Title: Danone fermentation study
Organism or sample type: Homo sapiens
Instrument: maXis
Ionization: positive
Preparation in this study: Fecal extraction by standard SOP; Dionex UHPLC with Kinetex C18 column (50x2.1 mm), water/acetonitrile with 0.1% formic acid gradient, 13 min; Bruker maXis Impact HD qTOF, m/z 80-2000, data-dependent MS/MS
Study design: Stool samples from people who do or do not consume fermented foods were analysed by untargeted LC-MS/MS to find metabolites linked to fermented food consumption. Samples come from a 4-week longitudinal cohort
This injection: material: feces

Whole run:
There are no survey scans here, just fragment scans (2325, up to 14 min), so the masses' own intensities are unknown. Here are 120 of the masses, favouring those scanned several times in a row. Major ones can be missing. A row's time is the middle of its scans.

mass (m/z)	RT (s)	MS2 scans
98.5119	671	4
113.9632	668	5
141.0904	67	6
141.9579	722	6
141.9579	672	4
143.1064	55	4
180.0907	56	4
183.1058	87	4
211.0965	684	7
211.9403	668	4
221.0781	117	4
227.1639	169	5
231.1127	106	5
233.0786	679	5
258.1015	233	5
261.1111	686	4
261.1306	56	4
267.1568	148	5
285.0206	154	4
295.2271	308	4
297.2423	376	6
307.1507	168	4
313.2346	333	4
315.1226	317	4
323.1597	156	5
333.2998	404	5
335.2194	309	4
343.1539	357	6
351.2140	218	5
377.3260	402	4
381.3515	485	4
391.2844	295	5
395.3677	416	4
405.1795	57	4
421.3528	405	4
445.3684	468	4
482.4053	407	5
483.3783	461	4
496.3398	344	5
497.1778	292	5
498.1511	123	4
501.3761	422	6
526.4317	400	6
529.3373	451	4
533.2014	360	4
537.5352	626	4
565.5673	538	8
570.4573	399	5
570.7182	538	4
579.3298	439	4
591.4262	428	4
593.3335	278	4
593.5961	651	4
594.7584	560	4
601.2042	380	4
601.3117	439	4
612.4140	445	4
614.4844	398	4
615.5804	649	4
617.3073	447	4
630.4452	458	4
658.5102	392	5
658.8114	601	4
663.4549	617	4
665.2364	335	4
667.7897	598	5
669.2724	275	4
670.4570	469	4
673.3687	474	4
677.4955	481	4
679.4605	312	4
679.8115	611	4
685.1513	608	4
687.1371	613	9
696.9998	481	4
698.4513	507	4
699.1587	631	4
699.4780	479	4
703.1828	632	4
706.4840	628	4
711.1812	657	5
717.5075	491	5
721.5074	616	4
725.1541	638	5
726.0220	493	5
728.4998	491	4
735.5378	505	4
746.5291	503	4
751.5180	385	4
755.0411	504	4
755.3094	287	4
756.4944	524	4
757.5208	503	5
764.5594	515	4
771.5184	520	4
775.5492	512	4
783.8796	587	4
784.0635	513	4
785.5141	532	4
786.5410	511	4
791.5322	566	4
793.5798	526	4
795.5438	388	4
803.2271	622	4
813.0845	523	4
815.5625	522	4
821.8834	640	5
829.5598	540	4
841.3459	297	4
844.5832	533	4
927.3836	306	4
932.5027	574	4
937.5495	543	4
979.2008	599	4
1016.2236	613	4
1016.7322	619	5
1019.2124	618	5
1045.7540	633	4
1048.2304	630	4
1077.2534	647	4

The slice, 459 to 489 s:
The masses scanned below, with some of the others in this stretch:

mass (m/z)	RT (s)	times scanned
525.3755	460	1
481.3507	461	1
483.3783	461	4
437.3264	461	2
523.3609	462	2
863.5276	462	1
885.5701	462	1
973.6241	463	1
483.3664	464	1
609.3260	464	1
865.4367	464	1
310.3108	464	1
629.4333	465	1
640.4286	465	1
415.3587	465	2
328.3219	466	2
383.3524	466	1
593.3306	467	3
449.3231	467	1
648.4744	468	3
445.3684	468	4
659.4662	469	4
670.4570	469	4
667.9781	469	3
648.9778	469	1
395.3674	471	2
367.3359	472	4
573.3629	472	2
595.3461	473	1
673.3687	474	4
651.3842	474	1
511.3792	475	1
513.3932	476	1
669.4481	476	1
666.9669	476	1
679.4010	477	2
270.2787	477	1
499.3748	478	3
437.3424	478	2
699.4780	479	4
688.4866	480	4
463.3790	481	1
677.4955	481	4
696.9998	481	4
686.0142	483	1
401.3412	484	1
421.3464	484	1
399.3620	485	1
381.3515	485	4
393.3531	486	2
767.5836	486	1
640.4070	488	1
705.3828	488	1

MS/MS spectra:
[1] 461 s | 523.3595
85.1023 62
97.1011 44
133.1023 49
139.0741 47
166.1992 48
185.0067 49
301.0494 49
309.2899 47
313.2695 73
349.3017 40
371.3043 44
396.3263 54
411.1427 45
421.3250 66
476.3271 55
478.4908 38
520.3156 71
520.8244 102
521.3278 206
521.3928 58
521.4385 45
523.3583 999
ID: Composition C28H52NaO7+; not identified further. This scan alone may not settle the call.

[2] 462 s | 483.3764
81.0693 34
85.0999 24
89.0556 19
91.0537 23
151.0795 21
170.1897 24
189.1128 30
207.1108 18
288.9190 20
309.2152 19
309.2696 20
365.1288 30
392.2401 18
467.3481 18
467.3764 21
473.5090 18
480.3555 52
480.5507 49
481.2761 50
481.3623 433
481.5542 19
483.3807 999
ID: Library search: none. No formula scored well. Fragments with one fitting formula: 170.1897 C11H24N+, 91.0537 C7H7+, 81.0693 C6H9+.

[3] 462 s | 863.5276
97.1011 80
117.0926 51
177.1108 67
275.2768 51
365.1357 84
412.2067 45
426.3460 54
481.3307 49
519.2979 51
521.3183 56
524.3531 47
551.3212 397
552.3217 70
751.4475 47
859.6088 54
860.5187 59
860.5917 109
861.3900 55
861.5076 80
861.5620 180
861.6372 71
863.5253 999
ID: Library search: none. No formula scored well. Fragments with one fitting formula: 97.1011 C7H13+.

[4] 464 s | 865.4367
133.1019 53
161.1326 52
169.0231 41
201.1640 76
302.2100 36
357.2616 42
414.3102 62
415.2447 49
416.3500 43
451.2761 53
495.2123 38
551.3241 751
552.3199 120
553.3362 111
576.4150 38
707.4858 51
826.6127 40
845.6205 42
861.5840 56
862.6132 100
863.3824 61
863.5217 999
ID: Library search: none. No formula scored well. Fragments with one fitting formula: 161.1326 C12H17+, 133.1019 C10H13+.

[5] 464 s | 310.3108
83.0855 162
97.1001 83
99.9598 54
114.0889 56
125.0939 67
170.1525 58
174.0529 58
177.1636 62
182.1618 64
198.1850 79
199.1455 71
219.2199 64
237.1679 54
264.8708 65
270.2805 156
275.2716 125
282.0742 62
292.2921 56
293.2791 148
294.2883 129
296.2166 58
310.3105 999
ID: Ion formula probably C20H40NO+.

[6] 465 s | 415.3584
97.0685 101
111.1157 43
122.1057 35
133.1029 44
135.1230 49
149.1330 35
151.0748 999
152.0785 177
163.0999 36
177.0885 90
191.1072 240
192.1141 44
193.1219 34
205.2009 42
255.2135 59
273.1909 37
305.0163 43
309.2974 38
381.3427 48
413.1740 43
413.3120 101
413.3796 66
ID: Ion formula probably C28H47O2+. This scan alone may not settle the call.
Peak assignments:
  191.1072: C12H15O2+
  151.0748: C9H11O2+
  111.1157: C8H15+
Chance of each structure for C28H46O2 [M+H]+:
  dehydro-gamma-tocopherol, Cc1c(O)cc2c(c1C)OC(C)(CCCC(C)CCCC(C)CCCC(C)C)C=C2 (0.14)
  CC(=CCC1=C(C)C(=O)C(C)=CC1=O)CCCC(C)CCCC(C)CCCC(C)C (0.06)
  CC(C)=CCCC(C)CCCC(C)CCCC1(C)CCc2cc(O)c(C)c(C)c2O1 (0.05)
  CC(C)=CCCC(C)CCCC(C)CCCC1(C)CCc2c(C)c(O)cc(C)c2O1 (0.04)
  CC(=CCCC(C)CCCC1(C)CCc2cc(O)c(C)c(C)c2O1)CCCC(C)C (0.03)
  other (0.68)

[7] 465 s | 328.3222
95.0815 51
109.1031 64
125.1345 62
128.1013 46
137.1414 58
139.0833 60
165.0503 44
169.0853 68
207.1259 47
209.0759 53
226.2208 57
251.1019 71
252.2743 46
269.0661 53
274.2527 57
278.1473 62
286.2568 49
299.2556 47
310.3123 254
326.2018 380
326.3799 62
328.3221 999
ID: Ion formula probably C20H42NO2+.

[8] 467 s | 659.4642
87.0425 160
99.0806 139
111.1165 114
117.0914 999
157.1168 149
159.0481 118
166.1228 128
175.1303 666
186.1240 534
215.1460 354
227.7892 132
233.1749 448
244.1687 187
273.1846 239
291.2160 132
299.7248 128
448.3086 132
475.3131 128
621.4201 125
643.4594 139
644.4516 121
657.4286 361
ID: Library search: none. No formula scored well. Fragments with one fitting formula: 166.1228 C10H16NO+, 117.0914 C6H13O2+, 111.1165 C8H15+, 99.0806 C6H11O+.

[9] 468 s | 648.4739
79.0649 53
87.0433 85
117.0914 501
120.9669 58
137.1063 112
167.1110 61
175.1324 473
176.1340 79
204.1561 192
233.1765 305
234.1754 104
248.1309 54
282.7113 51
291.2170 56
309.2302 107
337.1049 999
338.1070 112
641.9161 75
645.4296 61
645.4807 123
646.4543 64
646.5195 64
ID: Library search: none. No formula scored well. Fragments with one fitting formula: 137.1063 C8H13N2+, 117.0914 C6H13O2+, 87.0433 C4H7O2+.

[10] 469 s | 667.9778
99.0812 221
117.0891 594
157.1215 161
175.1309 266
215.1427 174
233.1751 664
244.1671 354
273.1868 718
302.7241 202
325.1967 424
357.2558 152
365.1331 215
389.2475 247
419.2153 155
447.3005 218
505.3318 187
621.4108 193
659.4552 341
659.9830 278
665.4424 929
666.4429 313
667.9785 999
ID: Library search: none. No formula scored well. Fragments with one fitting formula: 99.0812 C6H11O+.

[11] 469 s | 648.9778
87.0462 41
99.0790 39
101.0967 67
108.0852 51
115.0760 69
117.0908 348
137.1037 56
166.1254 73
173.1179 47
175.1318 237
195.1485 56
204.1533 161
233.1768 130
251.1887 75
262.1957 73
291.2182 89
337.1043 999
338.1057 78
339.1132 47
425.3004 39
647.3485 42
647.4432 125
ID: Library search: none. No formula scored well. Fragments with one fitting formula: 115.0760 C6H11O2+, 101.0967 C6H13O+.

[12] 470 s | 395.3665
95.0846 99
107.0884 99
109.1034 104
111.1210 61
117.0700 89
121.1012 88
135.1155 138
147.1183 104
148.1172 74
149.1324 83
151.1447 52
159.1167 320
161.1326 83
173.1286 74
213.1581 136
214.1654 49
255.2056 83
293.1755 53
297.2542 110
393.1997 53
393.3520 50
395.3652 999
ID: Ion formula probably C29H47+.

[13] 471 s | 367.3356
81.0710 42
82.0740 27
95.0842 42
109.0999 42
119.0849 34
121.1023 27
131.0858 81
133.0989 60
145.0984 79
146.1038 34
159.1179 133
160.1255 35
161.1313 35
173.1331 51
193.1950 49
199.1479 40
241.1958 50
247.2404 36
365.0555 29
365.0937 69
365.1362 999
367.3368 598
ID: Composition C27H43+; not identified further. This scan alone may not settle the call. Some main peaks are unassigned, so the spectrum may be mixed.

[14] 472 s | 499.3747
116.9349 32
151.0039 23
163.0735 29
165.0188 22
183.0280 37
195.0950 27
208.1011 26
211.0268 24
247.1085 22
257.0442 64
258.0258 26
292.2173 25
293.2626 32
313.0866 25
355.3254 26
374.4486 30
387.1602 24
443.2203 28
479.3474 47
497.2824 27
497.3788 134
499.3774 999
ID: Ion formula probably C30H52NaO4+. This scan alone may not settle the call.

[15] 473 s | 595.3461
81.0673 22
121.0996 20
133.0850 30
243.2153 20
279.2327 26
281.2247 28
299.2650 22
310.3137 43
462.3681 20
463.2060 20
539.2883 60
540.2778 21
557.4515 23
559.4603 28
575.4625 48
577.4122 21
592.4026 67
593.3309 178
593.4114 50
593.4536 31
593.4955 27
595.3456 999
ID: Ion formula probably C30H52NaO10+. Another ion of the same compound would help confirm this.

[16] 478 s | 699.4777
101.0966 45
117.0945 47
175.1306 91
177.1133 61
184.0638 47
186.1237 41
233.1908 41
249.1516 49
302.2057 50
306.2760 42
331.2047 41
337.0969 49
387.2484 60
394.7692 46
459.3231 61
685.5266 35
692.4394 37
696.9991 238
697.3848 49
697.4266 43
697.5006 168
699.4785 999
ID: Ion formula probably C40H68NaO8+. Another ion of the same compound would help confirm this.

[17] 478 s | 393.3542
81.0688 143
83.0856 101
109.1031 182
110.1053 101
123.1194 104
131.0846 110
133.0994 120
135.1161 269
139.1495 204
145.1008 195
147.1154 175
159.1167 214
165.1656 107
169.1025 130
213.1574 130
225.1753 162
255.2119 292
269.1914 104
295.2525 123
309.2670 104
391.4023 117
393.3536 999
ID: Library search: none. No formula scored well. Fragments with one fitting formula: 159.1167 C12H15+, 145.1008 C11H13+, 135.1161 C10H15+, 131.0846 C10H11+, 83.0856 C6H11+, 81.0688 C6H9+.

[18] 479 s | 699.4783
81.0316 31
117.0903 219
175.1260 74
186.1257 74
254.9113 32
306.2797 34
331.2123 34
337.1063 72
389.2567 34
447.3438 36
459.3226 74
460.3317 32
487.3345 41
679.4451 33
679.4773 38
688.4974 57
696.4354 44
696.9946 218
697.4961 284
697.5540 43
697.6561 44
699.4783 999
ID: Ion formula probably C40H68NaO8+. Another ion of the same compound would help confirm this.

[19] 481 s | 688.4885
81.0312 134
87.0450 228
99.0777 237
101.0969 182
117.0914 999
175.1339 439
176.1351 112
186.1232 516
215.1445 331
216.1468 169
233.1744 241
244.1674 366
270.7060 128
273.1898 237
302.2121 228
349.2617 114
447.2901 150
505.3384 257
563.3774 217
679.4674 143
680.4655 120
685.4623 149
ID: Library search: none. No formula scored well. Fragments with one fitting formula: 117.0914 C6H13O2+, 101.0969 C6H13O+.

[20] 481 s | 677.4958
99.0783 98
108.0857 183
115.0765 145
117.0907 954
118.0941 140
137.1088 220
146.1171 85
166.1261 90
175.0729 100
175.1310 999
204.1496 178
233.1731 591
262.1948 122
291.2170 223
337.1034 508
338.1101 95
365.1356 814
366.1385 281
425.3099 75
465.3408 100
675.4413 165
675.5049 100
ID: Ion formula probably C40H69O8+. This scan alone may not settle the call.

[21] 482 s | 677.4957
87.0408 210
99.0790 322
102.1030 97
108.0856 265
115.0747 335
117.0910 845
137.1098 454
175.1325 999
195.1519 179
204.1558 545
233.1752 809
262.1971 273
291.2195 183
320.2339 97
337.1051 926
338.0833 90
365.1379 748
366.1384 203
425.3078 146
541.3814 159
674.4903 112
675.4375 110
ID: Ion formula probably C40H69O8+. This scan alone may not settle the call.

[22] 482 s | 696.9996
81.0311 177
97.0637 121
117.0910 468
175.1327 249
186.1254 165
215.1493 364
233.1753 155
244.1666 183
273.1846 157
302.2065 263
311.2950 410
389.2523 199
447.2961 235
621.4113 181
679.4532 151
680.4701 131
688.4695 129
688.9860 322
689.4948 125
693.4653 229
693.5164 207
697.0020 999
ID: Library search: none. No formula scored well. Fragments with one fitting formula: 117.0910 C6H13O2+.

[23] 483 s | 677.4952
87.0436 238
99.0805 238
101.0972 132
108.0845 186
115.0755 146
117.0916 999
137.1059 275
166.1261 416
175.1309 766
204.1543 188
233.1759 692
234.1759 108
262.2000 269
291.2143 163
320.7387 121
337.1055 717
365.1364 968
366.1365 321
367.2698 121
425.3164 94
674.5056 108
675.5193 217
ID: Ion formula probably C40H69O8+. This scan alone may not settle the call.

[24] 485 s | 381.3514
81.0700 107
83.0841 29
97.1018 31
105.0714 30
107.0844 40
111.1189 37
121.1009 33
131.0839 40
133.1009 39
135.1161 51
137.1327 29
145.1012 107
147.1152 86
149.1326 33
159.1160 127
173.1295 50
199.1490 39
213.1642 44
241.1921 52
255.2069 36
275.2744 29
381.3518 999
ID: Ion C28H45+, likely [M+H-2H2O]+ of C28H48O2; structure open. Class: Steroids and steroid derivatives.
Peak assignments:
  381.3518: C28H45+ precursor
  275.2744: C20H35+
  213.1642: C16H21+
  199.1490: C15H19+
  159.1160: C12H15+
  149.1326: C11H17+
  145.1012: C11H13+
  137.1327: C10H17+
  135.1161: C10H15+
  133.1009: C10H13+
  121.1009: C9H13+
  107.0844: C8H11+
  97.1018: C7H13+
  81.0700: C6H9+
Chance of each structure for C28H48O2 [M+H-2H2O]+:
  CC(C)C(C)CCC(C)C1CCC2C3C(O)C=C4CC(O)CCC4(C)C3CCC12C (0.10)
  other (0.90)

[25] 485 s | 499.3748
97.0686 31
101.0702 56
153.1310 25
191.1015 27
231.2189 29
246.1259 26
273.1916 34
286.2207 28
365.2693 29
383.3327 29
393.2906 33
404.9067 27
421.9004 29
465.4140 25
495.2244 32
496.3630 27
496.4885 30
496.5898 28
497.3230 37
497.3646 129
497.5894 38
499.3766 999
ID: Ion formula probably C30H52NaO4+. This scan alone may not settle the call.

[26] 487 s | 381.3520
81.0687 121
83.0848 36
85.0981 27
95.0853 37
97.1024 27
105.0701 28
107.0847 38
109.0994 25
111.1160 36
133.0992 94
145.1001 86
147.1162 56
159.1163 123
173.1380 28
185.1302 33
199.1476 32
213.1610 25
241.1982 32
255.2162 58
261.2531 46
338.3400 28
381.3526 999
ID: Composition C28H45+; not identified further. This scan alone may not settle the call.

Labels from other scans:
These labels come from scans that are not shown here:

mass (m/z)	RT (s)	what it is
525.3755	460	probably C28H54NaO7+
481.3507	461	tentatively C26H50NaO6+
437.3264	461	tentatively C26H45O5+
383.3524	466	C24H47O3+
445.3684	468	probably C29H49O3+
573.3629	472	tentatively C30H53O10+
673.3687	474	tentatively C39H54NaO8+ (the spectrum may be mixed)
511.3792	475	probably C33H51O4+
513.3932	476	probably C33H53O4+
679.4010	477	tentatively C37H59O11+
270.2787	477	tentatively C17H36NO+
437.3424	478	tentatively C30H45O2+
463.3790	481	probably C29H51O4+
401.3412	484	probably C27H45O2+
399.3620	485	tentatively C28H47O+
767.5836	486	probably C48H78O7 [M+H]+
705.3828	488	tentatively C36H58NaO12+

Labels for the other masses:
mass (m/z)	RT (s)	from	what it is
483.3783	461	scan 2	unlabelled
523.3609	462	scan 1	probably C28H52NaO7+
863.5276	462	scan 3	unlabelled
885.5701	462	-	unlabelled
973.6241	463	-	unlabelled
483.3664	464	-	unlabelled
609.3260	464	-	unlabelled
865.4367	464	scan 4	unlabelled
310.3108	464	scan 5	tentatively C20H40NO+
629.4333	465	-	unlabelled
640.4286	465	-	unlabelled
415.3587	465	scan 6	tentatively C28H47O2+
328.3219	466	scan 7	tentatively C20H42NO2+
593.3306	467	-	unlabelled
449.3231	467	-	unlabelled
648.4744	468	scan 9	unlabelled
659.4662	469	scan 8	unlabelled
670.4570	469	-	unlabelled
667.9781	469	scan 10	unlabelled
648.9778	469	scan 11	unlabelled
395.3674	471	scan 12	tentatively C29H47+
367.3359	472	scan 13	probably C27H43+ (the spectrum may be mixed)
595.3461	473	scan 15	tentatively C30H52NaO10+
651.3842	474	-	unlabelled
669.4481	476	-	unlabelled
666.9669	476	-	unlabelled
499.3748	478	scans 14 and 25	tentatively C30H52NaO4+
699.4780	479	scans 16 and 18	tentatively C40H68NaO8+
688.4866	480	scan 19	unlabelled
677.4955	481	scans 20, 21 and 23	tentatively C40H69O8+
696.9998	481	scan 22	unlabelled
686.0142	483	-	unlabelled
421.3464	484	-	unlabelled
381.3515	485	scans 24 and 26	probably C28H48O2 [M+H-2H2O]+
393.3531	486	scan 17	unlabelled
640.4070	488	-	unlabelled